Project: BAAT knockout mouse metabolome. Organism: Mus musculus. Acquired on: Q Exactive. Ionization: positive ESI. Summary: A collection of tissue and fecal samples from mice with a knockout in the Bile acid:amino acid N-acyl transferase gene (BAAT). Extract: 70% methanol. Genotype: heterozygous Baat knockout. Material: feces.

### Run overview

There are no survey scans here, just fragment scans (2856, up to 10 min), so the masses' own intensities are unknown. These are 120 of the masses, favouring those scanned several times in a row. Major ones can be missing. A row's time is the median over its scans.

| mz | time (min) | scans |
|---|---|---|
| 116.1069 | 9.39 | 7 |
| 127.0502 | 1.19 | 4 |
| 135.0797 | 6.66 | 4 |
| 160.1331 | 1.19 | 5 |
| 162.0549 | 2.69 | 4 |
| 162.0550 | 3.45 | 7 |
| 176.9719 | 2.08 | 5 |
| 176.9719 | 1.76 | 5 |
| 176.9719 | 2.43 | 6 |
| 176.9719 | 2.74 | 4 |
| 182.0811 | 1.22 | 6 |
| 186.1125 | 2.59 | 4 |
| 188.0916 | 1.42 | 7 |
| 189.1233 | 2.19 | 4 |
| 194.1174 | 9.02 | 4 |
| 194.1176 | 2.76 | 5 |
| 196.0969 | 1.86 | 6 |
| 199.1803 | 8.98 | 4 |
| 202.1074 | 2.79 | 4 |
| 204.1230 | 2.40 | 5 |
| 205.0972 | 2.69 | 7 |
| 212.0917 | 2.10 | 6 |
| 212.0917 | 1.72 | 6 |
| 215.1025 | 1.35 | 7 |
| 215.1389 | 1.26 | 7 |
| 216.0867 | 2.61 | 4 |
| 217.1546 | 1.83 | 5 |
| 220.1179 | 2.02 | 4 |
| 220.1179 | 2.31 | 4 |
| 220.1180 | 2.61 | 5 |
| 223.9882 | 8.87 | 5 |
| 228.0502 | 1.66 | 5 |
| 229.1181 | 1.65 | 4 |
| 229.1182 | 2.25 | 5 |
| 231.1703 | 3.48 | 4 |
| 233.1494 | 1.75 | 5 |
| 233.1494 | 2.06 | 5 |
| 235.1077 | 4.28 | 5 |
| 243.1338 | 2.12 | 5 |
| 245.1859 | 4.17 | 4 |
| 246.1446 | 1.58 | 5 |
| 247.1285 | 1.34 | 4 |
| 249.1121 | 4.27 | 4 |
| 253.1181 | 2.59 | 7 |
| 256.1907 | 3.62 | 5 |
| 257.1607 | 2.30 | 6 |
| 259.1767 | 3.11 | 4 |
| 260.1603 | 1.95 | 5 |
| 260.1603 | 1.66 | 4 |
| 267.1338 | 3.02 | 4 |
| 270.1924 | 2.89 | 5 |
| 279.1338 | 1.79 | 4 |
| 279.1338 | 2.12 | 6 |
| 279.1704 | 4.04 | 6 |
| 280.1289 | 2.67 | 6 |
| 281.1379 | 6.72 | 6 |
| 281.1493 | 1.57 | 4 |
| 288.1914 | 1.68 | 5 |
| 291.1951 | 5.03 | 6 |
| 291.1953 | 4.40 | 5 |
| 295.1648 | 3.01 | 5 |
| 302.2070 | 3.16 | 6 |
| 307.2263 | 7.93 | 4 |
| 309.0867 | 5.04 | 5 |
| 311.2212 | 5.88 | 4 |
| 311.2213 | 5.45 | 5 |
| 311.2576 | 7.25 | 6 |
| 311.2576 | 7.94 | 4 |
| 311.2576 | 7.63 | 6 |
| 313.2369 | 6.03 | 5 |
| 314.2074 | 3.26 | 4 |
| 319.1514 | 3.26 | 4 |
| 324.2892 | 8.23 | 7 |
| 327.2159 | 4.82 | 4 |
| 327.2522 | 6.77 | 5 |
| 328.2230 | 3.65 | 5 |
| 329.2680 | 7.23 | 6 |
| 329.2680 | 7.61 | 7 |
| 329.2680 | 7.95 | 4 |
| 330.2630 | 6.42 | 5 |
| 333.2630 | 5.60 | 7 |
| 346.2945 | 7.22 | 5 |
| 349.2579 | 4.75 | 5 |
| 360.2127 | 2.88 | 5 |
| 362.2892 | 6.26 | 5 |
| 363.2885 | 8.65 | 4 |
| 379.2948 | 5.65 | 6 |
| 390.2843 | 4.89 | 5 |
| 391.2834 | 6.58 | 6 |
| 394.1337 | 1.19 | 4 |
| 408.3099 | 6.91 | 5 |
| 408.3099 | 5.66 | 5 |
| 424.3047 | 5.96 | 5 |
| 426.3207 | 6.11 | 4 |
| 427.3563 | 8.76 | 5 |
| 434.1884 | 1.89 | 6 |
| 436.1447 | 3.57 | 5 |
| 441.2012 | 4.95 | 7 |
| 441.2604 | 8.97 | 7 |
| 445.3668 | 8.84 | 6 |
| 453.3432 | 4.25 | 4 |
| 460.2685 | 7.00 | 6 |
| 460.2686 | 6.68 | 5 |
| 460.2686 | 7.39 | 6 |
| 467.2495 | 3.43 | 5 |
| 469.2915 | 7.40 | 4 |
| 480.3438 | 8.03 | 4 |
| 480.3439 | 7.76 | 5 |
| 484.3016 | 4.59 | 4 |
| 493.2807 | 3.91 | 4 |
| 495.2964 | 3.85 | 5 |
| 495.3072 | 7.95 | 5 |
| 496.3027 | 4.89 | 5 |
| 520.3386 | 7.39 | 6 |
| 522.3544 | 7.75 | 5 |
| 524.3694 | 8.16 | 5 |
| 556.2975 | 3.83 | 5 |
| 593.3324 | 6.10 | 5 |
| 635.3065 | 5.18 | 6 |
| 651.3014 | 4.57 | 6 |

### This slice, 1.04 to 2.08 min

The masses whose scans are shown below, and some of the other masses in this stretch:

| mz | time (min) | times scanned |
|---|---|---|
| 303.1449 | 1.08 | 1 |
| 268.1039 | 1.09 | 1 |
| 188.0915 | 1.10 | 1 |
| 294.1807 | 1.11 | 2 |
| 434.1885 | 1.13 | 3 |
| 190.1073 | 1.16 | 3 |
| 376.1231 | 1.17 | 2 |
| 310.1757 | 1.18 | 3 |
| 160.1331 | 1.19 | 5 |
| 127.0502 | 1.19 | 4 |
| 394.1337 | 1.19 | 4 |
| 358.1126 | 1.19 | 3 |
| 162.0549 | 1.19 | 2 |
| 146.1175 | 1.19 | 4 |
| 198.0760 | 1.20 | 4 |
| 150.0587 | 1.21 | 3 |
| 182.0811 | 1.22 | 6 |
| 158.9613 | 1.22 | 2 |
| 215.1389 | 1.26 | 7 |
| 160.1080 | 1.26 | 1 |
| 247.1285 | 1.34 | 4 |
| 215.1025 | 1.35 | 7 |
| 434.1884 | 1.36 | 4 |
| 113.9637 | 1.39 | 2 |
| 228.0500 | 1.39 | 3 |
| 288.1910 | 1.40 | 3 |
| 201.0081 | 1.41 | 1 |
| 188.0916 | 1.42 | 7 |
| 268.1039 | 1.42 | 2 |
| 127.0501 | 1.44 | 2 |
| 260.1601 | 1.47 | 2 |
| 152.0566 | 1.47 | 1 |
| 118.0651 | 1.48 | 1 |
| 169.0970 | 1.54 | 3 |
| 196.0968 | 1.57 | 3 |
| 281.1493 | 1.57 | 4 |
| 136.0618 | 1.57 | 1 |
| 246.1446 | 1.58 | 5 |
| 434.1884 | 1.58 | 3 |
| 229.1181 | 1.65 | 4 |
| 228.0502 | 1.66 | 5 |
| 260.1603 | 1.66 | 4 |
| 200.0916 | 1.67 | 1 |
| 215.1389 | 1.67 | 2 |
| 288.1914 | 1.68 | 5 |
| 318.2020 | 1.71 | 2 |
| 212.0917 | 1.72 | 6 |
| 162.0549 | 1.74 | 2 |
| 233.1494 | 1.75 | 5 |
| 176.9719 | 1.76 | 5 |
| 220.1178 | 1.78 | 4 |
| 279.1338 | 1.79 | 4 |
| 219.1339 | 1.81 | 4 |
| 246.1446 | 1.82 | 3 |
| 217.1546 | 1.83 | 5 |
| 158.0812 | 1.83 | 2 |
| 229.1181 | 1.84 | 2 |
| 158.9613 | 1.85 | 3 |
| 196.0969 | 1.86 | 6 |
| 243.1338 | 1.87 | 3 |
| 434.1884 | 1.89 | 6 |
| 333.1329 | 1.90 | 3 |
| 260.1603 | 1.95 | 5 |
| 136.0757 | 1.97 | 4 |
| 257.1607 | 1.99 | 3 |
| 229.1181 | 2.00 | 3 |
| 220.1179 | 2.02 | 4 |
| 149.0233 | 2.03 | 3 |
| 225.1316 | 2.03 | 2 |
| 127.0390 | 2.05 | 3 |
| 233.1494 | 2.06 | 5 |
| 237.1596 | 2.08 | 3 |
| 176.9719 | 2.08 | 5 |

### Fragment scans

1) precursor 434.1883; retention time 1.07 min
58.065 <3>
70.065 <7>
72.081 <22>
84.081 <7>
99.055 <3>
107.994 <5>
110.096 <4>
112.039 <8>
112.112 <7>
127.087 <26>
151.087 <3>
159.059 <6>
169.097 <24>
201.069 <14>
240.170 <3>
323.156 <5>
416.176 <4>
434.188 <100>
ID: Ion C17H32N5O4S2+, likely [M+H]+ of C17H31N5O4S2; structure open. Estimated probability 0.85. Likely class: Carboxylic acids and derivatives.
Peak formulas, by exact mass: 434.188 = C17H32N5O4S2+ (precursor) | 416.176 = C17H30N5O3S2+ (loss of H2O) | 323.156 = C12H27N4O2S2+ (loss of C5H5NO2) | 240.170 = C12H22N3O2+ (loss of C5H10N2O2S2) | 169.097 = C8H13N2O2+ | 159.059 = C6H11N2OS+ | 151.087 = C8H11N2O+ | 127.087 = C6H11N2O+ | 112.112 = C7H14N+ | 112.039 = C5H6NO2+ | 110.096 = C7H12N+ | 107.994 = C2H6NS2+ | 99.055 = C4H7N2O+ | 84.081 = C5H10N+ | 72.081 = C4H10N+ | 70.065 = C4H8N+ | 58.065 = C3H8N+

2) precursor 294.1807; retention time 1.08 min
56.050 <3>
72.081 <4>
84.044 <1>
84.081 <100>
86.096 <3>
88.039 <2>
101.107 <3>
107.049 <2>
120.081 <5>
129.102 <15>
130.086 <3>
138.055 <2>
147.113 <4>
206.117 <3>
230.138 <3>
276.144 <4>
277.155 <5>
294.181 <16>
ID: [M+H]+ of C15H23N3O3; a weak lead is Lysylphenylalanine, NCCCCC(N)C(=O)NC(Cc1ccccc1)C(=O)O or something close to it. Estimated probability 0.58. Likely class: Carboxylic acids and derivatives.
Peak formulas, by exact mass: 294.181 = C15H24N3O3+ (precursor) | 277.155 = C15H21N2O3+ (loss of NH3) | 129.102 = C6H13N2O+ (loss of C9H11NO2) | 120.081 = C8H10N+ (loss of C7H14N2O3) | 84.081 = C5H10N+ | 72.081 = C4H10N+

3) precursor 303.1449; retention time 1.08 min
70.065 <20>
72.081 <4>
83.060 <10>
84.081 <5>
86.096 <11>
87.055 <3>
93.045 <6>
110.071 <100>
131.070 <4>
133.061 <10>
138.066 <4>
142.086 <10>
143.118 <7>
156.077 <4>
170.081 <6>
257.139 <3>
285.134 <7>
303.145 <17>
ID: [M+H]+ of C15H18N4O3; a weak lead is Histidinyl-Phenylalanine, NC(Cc1cnc[nH]1)C(=O)NC(Cc1ccccc1)C(=O)O or something close to it. Estimated probability 0.52. Likely class: Carboxylic acids and derivatives.
Chance of each structure for C15H18N4O3 [M+H]+: Histidinyl-Phenylalanine, NC(Cc1cnc[nH]1)C(=O)NC(Cc1ccccc1)C(=O)O (34%) | Phe-his, NC(Cc1ccccc1)C(=O)NC(Cc1cnc[nH]1)C(=O)O (5%) | something else (61%)
Peak formulas, by exact mass: 303.145 = C15H19N4O3+ (precursor) | 285.134 = C15H17N4O2+ (loss of H2O) | 170.081 = C8H12NO3+ (loss of C7H7N3) | 143.118 = C7H15N2O+ (loss of C8H4N2O2) | 142.086 = C7H12NO2+ (loss of C8H7N3O) | 138.066 = C6H8N3O+ (loss of C9H11NO2) | 133.061 = C4H9N2O3+ (loss of C11H10N2) | 131.070 = C6H11O3+ (loss of C9H8N4) | 110.071 = C5H8N3+ (loss of C10H11NO3) | 93.045 = C5H5N2+ | 86.096 = C5H12N+ | 84.081 = C5H10N+ | 83.060 = C4H7N2+ | 70.065 = C4H8N+

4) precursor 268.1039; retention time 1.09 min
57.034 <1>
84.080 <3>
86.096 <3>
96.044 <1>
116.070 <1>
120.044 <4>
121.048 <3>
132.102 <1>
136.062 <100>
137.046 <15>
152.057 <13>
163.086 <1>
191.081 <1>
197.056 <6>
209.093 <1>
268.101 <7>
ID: Tentatively Adenosine, Nc1ncnc2c1ncn2C1OC(CO)C(O)C1O (C10H13N5O4, [M+H]+). Estimated probability 0.68. Likely class: Purine nucleosides.
Chance of each structure for C10H13N5O4 [M+H]+: Adenosine, Nc1ncnc2c1ncn2C1OC(CO)C(O)C1O (68%) | something else (32%)
Peak formulas, by exact mass: 268.101 = C10H14N5O4+ (precursor) | 197.056 = C8H9N2O4+ (loss of C2H5N3) | 152.057 = C5H6N5O+ (loss of C5H8O3) | 137.046 = C5H5N4O+ (loss of C5H9NO3) | 136.062 = C5H6N5+ (loss of C5H8O4)

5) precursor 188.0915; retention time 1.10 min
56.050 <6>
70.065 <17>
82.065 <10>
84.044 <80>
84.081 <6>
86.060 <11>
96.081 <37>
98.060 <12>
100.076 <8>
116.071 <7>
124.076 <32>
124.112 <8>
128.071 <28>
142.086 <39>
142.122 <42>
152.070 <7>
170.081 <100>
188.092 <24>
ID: Ion C8H14NO4+, likely [M+H]+ of C8H13NO4; structure open. Estimated probability 0.82.
Peak formulas, by exact mass: 188.092 = C8H14NO4+ (precursor) | 170.081 = C8H12NO3+ (loss of H2O) | 152.070 = C8H10NO2+ (loss of 2 H2O) | 142.086 = C7H12NO2+ (loss of CH2O2) | 128.071 = C6H10NO2+ (loss of C2H4O2) | 124.076 = C7H10NO+ (loss of CH2O2 + H2O) | 116.071 = C5H10NO2+ (loss of C3H4O2) | 100.076 = C5H10NO+ (loss of C3H4O3) | 98.060 = C5H8NO+ (loss of C3H6O3) | 96.081 = C6H10N+ (loss of C2H4O4) | 86.060 = C4H8NO+ (loss of C4H6O3) | 84.081 = C5H10N+ (loss of C3H4O4) | 84.044 = C4H6NO+ (loss of C4H8O3) | 82.065 = C5H8N+ (loss of C3H6O4) | 70.065 = C4H8N+ (loss of C4H6O4) | 56.050 = C3H6N+ (loss of C5H8O4)

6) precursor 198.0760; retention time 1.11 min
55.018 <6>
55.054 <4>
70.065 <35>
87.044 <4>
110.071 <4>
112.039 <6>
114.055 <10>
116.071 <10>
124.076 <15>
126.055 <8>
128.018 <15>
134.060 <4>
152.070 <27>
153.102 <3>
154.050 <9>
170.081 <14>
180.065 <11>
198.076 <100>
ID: Tentatively Succinyl-L-proline, O=C(O)CCC(=O)N1CCCC1C(=O)O (C9H13NO5, [M+H-H2O]+). Estimated probability 0.50.
Chance of each structure for C9H13NO5 [M+H-H2O]+: Succinyl-L-proline, O=C(O)CCC(=O)N1CCCC1C(=O)O (50%) | something else (50%)
Peak formulas, by exact mass: 198.076 = C9H12NO4+ (precursor) | 180.065 = C9H10NO3+ (loss of H2O) | 170.081 = C8H12NO3+ (loss of CO) | 154.050 = C7H8NO3+ (loss of C2H4O) | 152.070 = C8H10NO2+ (loss of CH2O2) | 134.060 = C8H8NO+ (loss of CH2O2 + H2O) | 126.055 = C6H8NO2+ (loss of C3H4O2) | 124.076 = C7H10NO+ (loss of C2H2O3) | 116.071 = C5H10NO2+ (loss of C4H2O2) | 114.055 = C5H8NO2+ (loss of C4H4O2) | 112.039 = C5H6NO2+ (loss of C4H6O2) | 87.044 = C4H7O2+ (loss of C5H5NO2) | 70.065 = C4H8N+ (loss of C5H4O4) | 55.054 = C4H7+ (loss of C5H5NO4) | 55.018 = C3H3O+ (loss of C6H9NO3)

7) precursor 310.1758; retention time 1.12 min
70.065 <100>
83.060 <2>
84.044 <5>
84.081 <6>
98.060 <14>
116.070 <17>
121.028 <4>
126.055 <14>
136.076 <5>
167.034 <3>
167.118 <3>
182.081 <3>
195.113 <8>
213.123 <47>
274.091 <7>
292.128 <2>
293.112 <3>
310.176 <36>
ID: [M+H]+ of C15H23N3O4; probably Pro-Pro-Pro, O=C(O)C1CCCN1C(=O)C1CCCN1C(=O)C1CCCN1 or a near isomer. Estimated probability 0.78. Likely class: Polypeptides.
Peak formulas, by exact mass: 310.176 = C15H24N3O4+ (precursor) | 213.123 = C10H17N2O3+ (loss of C5H7NO) | 195.113 = C10H15N2O2+ (loss of C5H9NO2) | 136.076 = C8H10NO+ (loss of C7H14N2O3) | 126.055 = C6H8NO2+ (loss of C9H16N2O2) | 121.028 = C7H5O2+ (loss of C8H19N3O2) | 116.070 = C5H10NO2+ (loss of C10H14N2O2) | 98.060 = C5H8NO+ | 84.081 = C5H10N+ | 84.044 = C4H6NO+ | 70.065 = C4H8N+

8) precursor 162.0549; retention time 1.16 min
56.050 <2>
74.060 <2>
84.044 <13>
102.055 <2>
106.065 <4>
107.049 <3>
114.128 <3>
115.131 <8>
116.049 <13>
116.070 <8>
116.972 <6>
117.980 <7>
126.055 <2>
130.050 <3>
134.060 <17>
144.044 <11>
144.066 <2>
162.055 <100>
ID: Tentatively Jineol, Oc1cnc2c(O)cccc2c1 (C9H7NO2, [M+H]+).

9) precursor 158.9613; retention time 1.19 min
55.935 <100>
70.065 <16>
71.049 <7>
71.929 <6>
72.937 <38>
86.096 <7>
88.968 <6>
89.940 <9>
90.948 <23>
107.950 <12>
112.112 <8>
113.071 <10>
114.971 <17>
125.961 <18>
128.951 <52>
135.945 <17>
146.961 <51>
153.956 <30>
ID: Reads as salt cluster ion. Estimated probability 0.80.

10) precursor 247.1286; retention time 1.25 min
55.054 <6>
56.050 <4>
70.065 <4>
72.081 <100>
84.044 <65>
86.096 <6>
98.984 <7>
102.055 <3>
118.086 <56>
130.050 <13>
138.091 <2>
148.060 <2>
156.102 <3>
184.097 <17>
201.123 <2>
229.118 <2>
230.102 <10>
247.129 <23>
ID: [M+H]+ of C10H18N2O5, probably gamma-glutamylvaline, CC(C)C(NC(=O)CCC(N)C(=O)O)C(=O)O. Estimated probability 0.71. Likely class: Carboxylic acids and derivatives.
Chance of each structure for C10H18N2O5 [M+H]+: gamma-glutamylvaline, CC(C)C(NC(=O)CCC(N)C(=O)O)C(=O)O (71%) | 2-amino-5-[[(1S)-1-carboxybutyl]amino]-5-oxopentanoic acid, CCCC(NC(=O)CCC(N)C(=O)O)C(=O)O (4%) | something else (25%)
Peak formulas, by exact mass: 247.129 = C10H19N2O5+ (precursor) | 230.102 = C10H16NO5+ (loss of NH3) | 184.097 = C9H14NO3+ (loss of CH5NO2) | 130.050 = C5H8NO3+ (piece *C(=O)CCC(N)C(=O)O) | 118.086 = C5H12NO2+ (piece *NC(C(=O)O)C(C)C) | 86.096 = C5H12N+ (loss of C5H7NO5) | 84.044 = C4H6NO+ (loss of C6H13NO4) | 72.081 = C4H10N+ valine immonium | 56.050 = C3H6N+ (loss of C7H13NO5) | 55.054 = C4H7+ (loss of C6H12N2O5)

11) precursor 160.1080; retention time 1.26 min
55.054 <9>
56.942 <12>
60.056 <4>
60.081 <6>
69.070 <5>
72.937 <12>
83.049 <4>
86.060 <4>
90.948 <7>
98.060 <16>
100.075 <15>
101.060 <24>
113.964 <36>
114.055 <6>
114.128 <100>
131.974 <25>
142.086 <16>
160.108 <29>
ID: Ion C6H14N3O2+, likely [M+H]+ of C6H13N3O2; structure open. Some main peaks are unassigned, so the spectrum may be mixed.

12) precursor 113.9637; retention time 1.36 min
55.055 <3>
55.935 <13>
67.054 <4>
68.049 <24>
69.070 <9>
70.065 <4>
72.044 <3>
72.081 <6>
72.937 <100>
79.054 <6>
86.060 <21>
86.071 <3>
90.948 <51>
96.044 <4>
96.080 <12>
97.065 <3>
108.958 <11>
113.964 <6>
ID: Reads as iron adduct ion (FeC2H4NO+). Estimated probability 0.97.

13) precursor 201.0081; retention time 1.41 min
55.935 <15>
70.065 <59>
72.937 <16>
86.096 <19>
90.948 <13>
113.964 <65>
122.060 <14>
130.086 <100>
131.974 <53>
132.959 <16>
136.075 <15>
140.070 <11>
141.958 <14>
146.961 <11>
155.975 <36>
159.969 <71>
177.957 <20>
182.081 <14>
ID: Reads as inorganic or metal-containing ion. Estimated probability 0.80.

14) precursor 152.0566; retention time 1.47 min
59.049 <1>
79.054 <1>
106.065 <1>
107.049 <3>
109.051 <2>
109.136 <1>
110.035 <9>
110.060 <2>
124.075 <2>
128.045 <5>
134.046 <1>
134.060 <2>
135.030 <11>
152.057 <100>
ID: Composition C5H6N5O+; not identified further. This scan alone may not settle the call. Estimated probability 0.98.
Peak formulas, by exact mass: 152.057 = C5H6N5O+ (precursor) | 135.030 = C5H3N4O+ (loss of NH3) | 134.046 = C5H4N5+ (loss of H2O) | 110.035 = C4H4N3O+ (loss of CH2N2) | 109.051 = C4H5N4+ (loss of HNCO)

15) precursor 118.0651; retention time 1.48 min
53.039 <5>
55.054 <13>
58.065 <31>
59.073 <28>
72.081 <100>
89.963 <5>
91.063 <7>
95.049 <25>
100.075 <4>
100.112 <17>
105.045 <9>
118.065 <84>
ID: Composition C8H8N+; not identified further.

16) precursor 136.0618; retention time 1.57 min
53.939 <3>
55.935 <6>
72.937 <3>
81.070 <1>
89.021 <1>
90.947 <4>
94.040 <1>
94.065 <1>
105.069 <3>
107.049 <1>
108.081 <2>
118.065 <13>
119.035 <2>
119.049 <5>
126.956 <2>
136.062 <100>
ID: Tentative composition C5H6N5+.

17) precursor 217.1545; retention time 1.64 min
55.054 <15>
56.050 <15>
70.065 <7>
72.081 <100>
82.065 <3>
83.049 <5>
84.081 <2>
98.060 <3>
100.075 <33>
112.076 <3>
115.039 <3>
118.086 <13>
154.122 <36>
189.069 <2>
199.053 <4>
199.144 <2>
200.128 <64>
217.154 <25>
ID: Tentatively 2-(5-aminopentanoylamino)-3-methylbutanoic acid, CC(C)C(NC(=O)CCCCN)C(=O)O (C10H20N2O3, [M+H]+). Estimated probability 0.62. Likely class: Carboxylic acids and derivatives.
Chance of each structure for C10H20N2O3 [M+H]+: 2-(5-aminopentanoylamino)-3-methylbutanoic acid, CC(C)C(NC(=O)CCCCN)C(=O)O (62%) | 2-(5-aminopentanoylamino)pentanoic acid, CCCC(NC(=O)CCCCN)C(=O)O (5%) | something else (33%)
Peak formulas, by exact mass: 217.154 = C10H21N2O3+ (precursor) | 200.128 = C10H18NO3+ (loss of NH3) | 154.122 = C9H16NO+ (loss of CH5NO2) | 118.086 = C5H12NO2+ (loss of C5H9NO) | 100.075 = C5H10NO+ (loss of C5H11NO2) | 83.049 = C5H7O+ (loss of C5H14N2O2) | 72.081 = C4H10N+ (loss of C6H11NO3) | 70.065 = C4H8N+ (loss of C6H13NO3) | 56.050 = C3H6N+ (loss of C7H15NO3) | 55.054 = C4H7+ (loss of C6H14N2O3)

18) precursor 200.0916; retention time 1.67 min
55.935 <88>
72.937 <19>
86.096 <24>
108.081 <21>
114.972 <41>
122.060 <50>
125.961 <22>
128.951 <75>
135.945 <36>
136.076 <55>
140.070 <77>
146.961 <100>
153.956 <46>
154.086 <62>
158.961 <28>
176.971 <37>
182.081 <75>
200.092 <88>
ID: Composition C9H14NO4+; not identified further. This scan alone may not settle the call.

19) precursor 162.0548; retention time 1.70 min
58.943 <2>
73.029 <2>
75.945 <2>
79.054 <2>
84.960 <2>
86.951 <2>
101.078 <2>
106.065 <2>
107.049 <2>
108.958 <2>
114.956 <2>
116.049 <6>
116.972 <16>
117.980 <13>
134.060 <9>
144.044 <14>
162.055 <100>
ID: Ion C9H8NO2+, likely [M+H]+ of C9H7NO2; structure open.

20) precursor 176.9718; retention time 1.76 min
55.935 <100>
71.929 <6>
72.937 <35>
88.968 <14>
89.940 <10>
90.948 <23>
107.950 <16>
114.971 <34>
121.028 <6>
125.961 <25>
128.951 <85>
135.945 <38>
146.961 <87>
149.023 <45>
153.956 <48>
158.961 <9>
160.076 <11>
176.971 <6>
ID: Reads as inorganic or metal-containing ion. Estimated probability 0.80.

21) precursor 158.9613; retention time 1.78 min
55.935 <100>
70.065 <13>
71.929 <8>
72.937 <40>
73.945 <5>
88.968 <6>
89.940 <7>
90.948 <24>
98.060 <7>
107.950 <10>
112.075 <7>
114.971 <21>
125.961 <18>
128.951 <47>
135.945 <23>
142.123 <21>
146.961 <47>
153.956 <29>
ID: Reads as salt cluster ion. Estimated probability 0.80.

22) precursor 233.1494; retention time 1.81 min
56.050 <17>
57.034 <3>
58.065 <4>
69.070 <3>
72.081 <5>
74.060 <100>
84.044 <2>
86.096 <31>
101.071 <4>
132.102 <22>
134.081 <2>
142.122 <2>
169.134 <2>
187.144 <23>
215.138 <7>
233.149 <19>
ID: Ion C10H21N2O4+, likely [M+H]+ of C10H20N2O4; structure open. Estimated probability 0.99. Likely class: Carboxylic acids and derivatives.
Peak formulas, by exact mass: 233.149 = C10H21N2O4+ (precursor) | 215.138 = C10H19N2O3+ (loss of H2O) | 187.144 = C9H19N2O2+ (loss of CH2O2) | 132.102 = C6H14NO2+ (loss of C4H7NO2) | 101.071 = C4H9N2O+ (loss of C6H12O3) | 86.096 = C5H12N+ (loss of C5H9NO4) | 74.060 = C3H8NO+ (loss of C7H13NO3) | 72.081 = C4H10N+ (loss of C6H11NO4) | 58.065 = C3H8N+ (loss of C7H13NO4) | 56.050 = C3H6N+ (loss of C7H15NO4)

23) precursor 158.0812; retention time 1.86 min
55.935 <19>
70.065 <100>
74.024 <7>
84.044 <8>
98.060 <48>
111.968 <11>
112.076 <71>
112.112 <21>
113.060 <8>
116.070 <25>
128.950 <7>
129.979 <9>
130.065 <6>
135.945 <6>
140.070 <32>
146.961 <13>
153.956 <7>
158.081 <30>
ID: [M+H]+ of C7H11NO3, probably N-acetylproline, CC(=O)N1CCCC1C(=O)O. Estimated probability 0.82. Likely class: Carboxylic acids and derivatives.
Chance of each structure for C7H11NO3 [M+H]+: N-acetylproline, CC(=O)N1CCCC1C(=O)O (82%) | something else (18%)
Peak formulas, by exact mass: 158.081 = C7H12NO3+ (precursor) | 140.070 = C7H10NO2+ (loss of H2O) | 116.070 = C5H10NO2+ (loss of C2H2O) | 113.060 = C6H9O2+ (loss of CH3NO) | 112.076 = C6H10NO+ (loss of CH2O2) | 98.060 = C5H8NO+ (loss of C2H4O2) | 84.044 = C4H6NO+ (loss of C3H6O2) | 74.024 = C2H4NO2+ (loss of C5H8O) | 70.065 = C4H8N+ pyrrolinium (proline/pyrrolidine immonium)

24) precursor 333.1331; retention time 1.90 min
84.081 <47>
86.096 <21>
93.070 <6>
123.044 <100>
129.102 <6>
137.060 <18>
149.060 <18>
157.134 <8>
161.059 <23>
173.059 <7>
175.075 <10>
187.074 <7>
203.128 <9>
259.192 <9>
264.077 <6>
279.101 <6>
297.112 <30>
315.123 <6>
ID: Losses from the precursor: 2 H2O to 297.112. Small ions: 157.134 C8H17N2O+, 129.102 C6H13N2O+, 123.044 C7H7O2+, 93.070 C7H9+, 86.096 C5H12N+, 84.081 C5H10N+.

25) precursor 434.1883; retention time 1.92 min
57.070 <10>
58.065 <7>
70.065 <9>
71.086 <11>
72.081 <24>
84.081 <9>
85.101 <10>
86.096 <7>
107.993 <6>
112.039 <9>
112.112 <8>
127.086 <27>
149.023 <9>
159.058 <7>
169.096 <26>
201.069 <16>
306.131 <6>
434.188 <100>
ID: Tentative composition C17H32N5O4S2+. Estimated probability 0.64.
Peak formulas, by exact mass: 434.188 = C17H32N5O4S2+ (precursor) | 306.131 = C12H24N3O2S2+ (loss of C5H8N2O2) | 201.069 = C8H13N2O2S+ | 169.096 = C8H13N2O2+ | 159.058 = C6H11N2OS+ | 149.023 = C8H5O3+ | 127.086 = C6H11N2O+ | 112.112 = C7H14N+ | 112.039 = C5H6NO2+ | 107.993 = C2H6NS2+ | 86.096 = C5H12N+ | 85.101 = C6H13+ | 84.081 = C5H10N+ | 72.081 = C4H10N+ | 71.086 = C5H11+ | 70.065 = C4H8N+ | 58.065 = C3H8N+ | 57.070 = C4H9+

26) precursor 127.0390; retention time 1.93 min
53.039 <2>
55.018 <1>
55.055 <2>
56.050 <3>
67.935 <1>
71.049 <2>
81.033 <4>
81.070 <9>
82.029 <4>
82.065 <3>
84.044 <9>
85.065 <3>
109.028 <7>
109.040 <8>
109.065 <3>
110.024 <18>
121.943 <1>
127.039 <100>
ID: Composition C6H7O3+; not identified further.

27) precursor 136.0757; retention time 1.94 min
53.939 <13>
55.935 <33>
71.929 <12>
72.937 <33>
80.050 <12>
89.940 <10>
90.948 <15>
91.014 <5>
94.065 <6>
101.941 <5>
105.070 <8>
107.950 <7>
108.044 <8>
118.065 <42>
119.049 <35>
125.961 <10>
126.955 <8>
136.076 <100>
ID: Composition C8H10NO+; not identified further. May be an in-source fragment.

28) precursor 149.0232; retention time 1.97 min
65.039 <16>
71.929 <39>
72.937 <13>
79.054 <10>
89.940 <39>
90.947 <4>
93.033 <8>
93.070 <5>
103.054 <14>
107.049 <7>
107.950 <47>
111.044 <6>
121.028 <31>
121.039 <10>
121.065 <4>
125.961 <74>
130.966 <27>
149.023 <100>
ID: Reads as inorganic or metal-containing ion. Estimated probability 0.80.

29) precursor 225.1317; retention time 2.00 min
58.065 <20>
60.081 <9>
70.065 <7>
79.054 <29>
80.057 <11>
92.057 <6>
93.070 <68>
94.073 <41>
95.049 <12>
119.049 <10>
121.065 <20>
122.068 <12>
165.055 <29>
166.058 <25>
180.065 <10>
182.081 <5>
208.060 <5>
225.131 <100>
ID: Losses from the precursor: C3H9N to 166.058. Small ions: 121.065 C8H9O+, 95.049 C6H7O+, 93.070 C7H9+, 79.054 C6H7+, 70.065 C4H8N+, 60.081 C3H10N+, 58.065 C3H8N+.

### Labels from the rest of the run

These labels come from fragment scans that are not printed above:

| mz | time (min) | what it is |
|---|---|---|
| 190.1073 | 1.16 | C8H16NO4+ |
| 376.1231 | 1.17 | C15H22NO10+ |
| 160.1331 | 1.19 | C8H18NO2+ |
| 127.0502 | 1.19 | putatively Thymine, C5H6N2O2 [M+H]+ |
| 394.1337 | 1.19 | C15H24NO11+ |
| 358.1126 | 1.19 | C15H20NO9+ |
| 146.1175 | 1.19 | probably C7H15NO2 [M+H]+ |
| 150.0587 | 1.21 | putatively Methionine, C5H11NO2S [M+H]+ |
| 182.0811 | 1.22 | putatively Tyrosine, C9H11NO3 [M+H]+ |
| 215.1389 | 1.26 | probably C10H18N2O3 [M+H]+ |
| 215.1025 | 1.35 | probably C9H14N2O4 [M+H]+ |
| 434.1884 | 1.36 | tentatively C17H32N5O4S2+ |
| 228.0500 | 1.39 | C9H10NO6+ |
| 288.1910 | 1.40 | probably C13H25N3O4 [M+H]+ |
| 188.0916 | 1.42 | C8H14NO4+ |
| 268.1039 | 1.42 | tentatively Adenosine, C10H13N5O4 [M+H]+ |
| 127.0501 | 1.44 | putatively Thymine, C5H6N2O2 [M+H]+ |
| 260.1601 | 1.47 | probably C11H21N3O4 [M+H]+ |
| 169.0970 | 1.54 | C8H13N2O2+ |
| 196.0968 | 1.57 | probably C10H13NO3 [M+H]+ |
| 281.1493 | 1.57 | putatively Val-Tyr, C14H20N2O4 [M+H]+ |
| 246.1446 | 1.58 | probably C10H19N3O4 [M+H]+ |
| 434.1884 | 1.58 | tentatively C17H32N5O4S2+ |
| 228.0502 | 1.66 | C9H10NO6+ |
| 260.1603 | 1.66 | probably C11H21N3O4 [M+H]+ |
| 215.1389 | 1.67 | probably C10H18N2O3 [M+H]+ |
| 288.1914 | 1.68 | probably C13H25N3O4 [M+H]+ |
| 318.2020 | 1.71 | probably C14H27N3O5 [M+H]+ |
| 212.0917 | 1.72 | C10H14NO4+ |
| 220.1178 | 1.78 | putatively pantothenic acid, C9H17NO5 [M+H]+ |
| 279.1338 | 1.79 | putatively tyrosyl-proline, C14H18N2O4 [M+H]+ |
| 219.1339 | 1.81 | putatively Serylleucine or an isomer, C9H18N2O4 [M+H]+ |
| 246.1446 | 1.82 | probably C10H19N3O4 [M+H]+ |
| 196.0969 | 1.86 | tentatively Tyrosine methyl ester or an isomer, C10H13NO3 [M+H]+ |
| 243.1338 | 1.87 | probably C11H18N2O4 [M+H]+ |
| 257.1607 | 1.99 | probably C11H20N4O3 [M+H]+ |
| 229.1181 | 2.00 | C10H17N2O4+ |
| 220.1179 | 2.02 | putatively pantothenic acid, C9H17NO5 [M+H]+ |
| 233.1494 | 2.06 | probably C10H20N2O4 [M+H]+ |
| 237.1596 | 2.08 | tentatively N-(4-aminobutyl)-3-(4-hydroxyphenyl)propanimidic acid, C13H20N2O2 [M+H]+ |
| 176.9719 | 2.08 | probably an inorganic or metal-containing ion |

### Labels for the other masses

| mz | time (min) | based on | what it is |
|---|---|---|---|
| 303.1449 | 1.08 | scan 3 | tentatively Histidinyl-Phenylalanine or an isomer, C15H18N4O3 [M+H]+ |
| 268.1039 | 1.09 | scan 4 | tentatively Adenosine, C10H13N5O4 [M+H]+ |
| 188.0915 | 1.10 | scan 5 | probably C8H13NO4 [M+H]+ |
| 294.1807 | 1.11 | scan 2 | tentatively Lysylphenylalanine or an isomer, C15H23N3O3 [M+H]+ |
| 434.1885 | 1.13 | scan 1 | probably C17H31N5O4S2 [M+H]+ |
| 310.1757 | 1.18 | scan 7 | likely Pro-Pro-Pro or an isomer, C15H23N3O4 [M+H]+ |
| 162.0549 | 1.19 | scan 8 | tentatively Jineol, C9H7NO2 [M+H]+ |
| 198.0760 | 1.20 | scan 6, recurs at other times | tentatively Succinyl-L-proline, C9H13NO5 [M+H-H2O]+ (perhaps background, or a peak's tail) |
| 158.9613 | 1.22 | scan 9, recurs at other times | probably a salt cluster ion (perhaps background, or a peak's tail) |
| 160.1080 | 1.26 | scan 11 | probably C6H13N3O2 [M+H]+ (the spectrum may be mixed) |
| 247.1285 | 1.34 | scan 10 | likely gamma-glutamylvaline, C10H18N2O5 [M+H]+ |
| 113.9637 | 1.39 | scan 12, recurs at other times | probably an iron adduct ion (perhaps background, or a peak's tail) |
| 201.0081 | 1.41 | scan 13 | probably an inorganic or metal-containing ion |
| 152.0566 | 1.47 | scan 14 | probably C5H6N5O+ |
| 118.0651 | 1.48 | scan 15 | probably C8H8N+ |
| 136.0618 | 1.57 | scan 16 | tentatively C5H6N5+ |
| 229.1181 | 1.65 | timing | probably [M+H-NH3]+ of the molecule that gives 246.1446 (C10H19N3O4) |
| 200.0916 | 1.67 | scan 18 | probably C9H14NO4+ |
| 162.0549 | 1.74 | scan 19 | probably C9H7NO2 [M+H]+ |
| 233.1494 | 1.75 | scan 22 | probably C10H20N2O4 [M+H]+ |
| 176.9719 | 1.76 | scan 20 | probably an inorganic or metal-containing ion |
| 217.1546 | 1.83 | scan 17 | tentatively 2-(5-aminopentanoylamino)-3-methylbutanoic acid, C10H20N2O3 [M+H]+ |
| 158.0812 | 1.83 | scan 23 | likely N-acetylproline, C7H11NO3 [M+H]+ |
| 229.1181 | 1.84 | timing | probably [M+H-NH3]+ of the molecule that gives 246.1446 (C10H19N3O4) |
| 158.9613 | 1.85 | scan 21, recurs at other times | probably a salt cluster ion (perhaps background, or a peak's tail) |
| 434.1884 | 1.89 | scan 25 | tentatively C17H32N5O4S2+ |
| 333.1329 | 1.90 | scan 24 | not assigned |
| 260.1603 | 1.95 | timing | probably [M+NH4]+ of the molecule that gives 243.1338 (C11H18N2O4) |
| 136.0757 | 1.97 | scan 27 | probably C8H10NO+ |
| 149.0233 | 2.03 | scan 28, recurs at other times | probably an inorganic or metal-containing ion (perhaps background, or a peak's tail) |
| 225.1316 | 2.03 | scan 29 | not assigned |
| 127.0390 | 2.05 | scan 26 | probably C6H7O3+ |

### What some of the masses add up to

- At 1.58 min, 2 masses probably come from one molecule, C10H19N3O4: 246.1446 [M+H]+ and 229.1181 [M+H-NH3]+.
- At 1.82 min, 2 masses probably come from one molecule, C10H19N3O4: 246.1446 [M+H]+ and 229.1181 [M+H-NH3]+.
- At 1.87 min, 2 masses probably come from one molecule, C11H18N2O4: 243.1338 [M+H]+ and 260.1603 [M+NH4]+.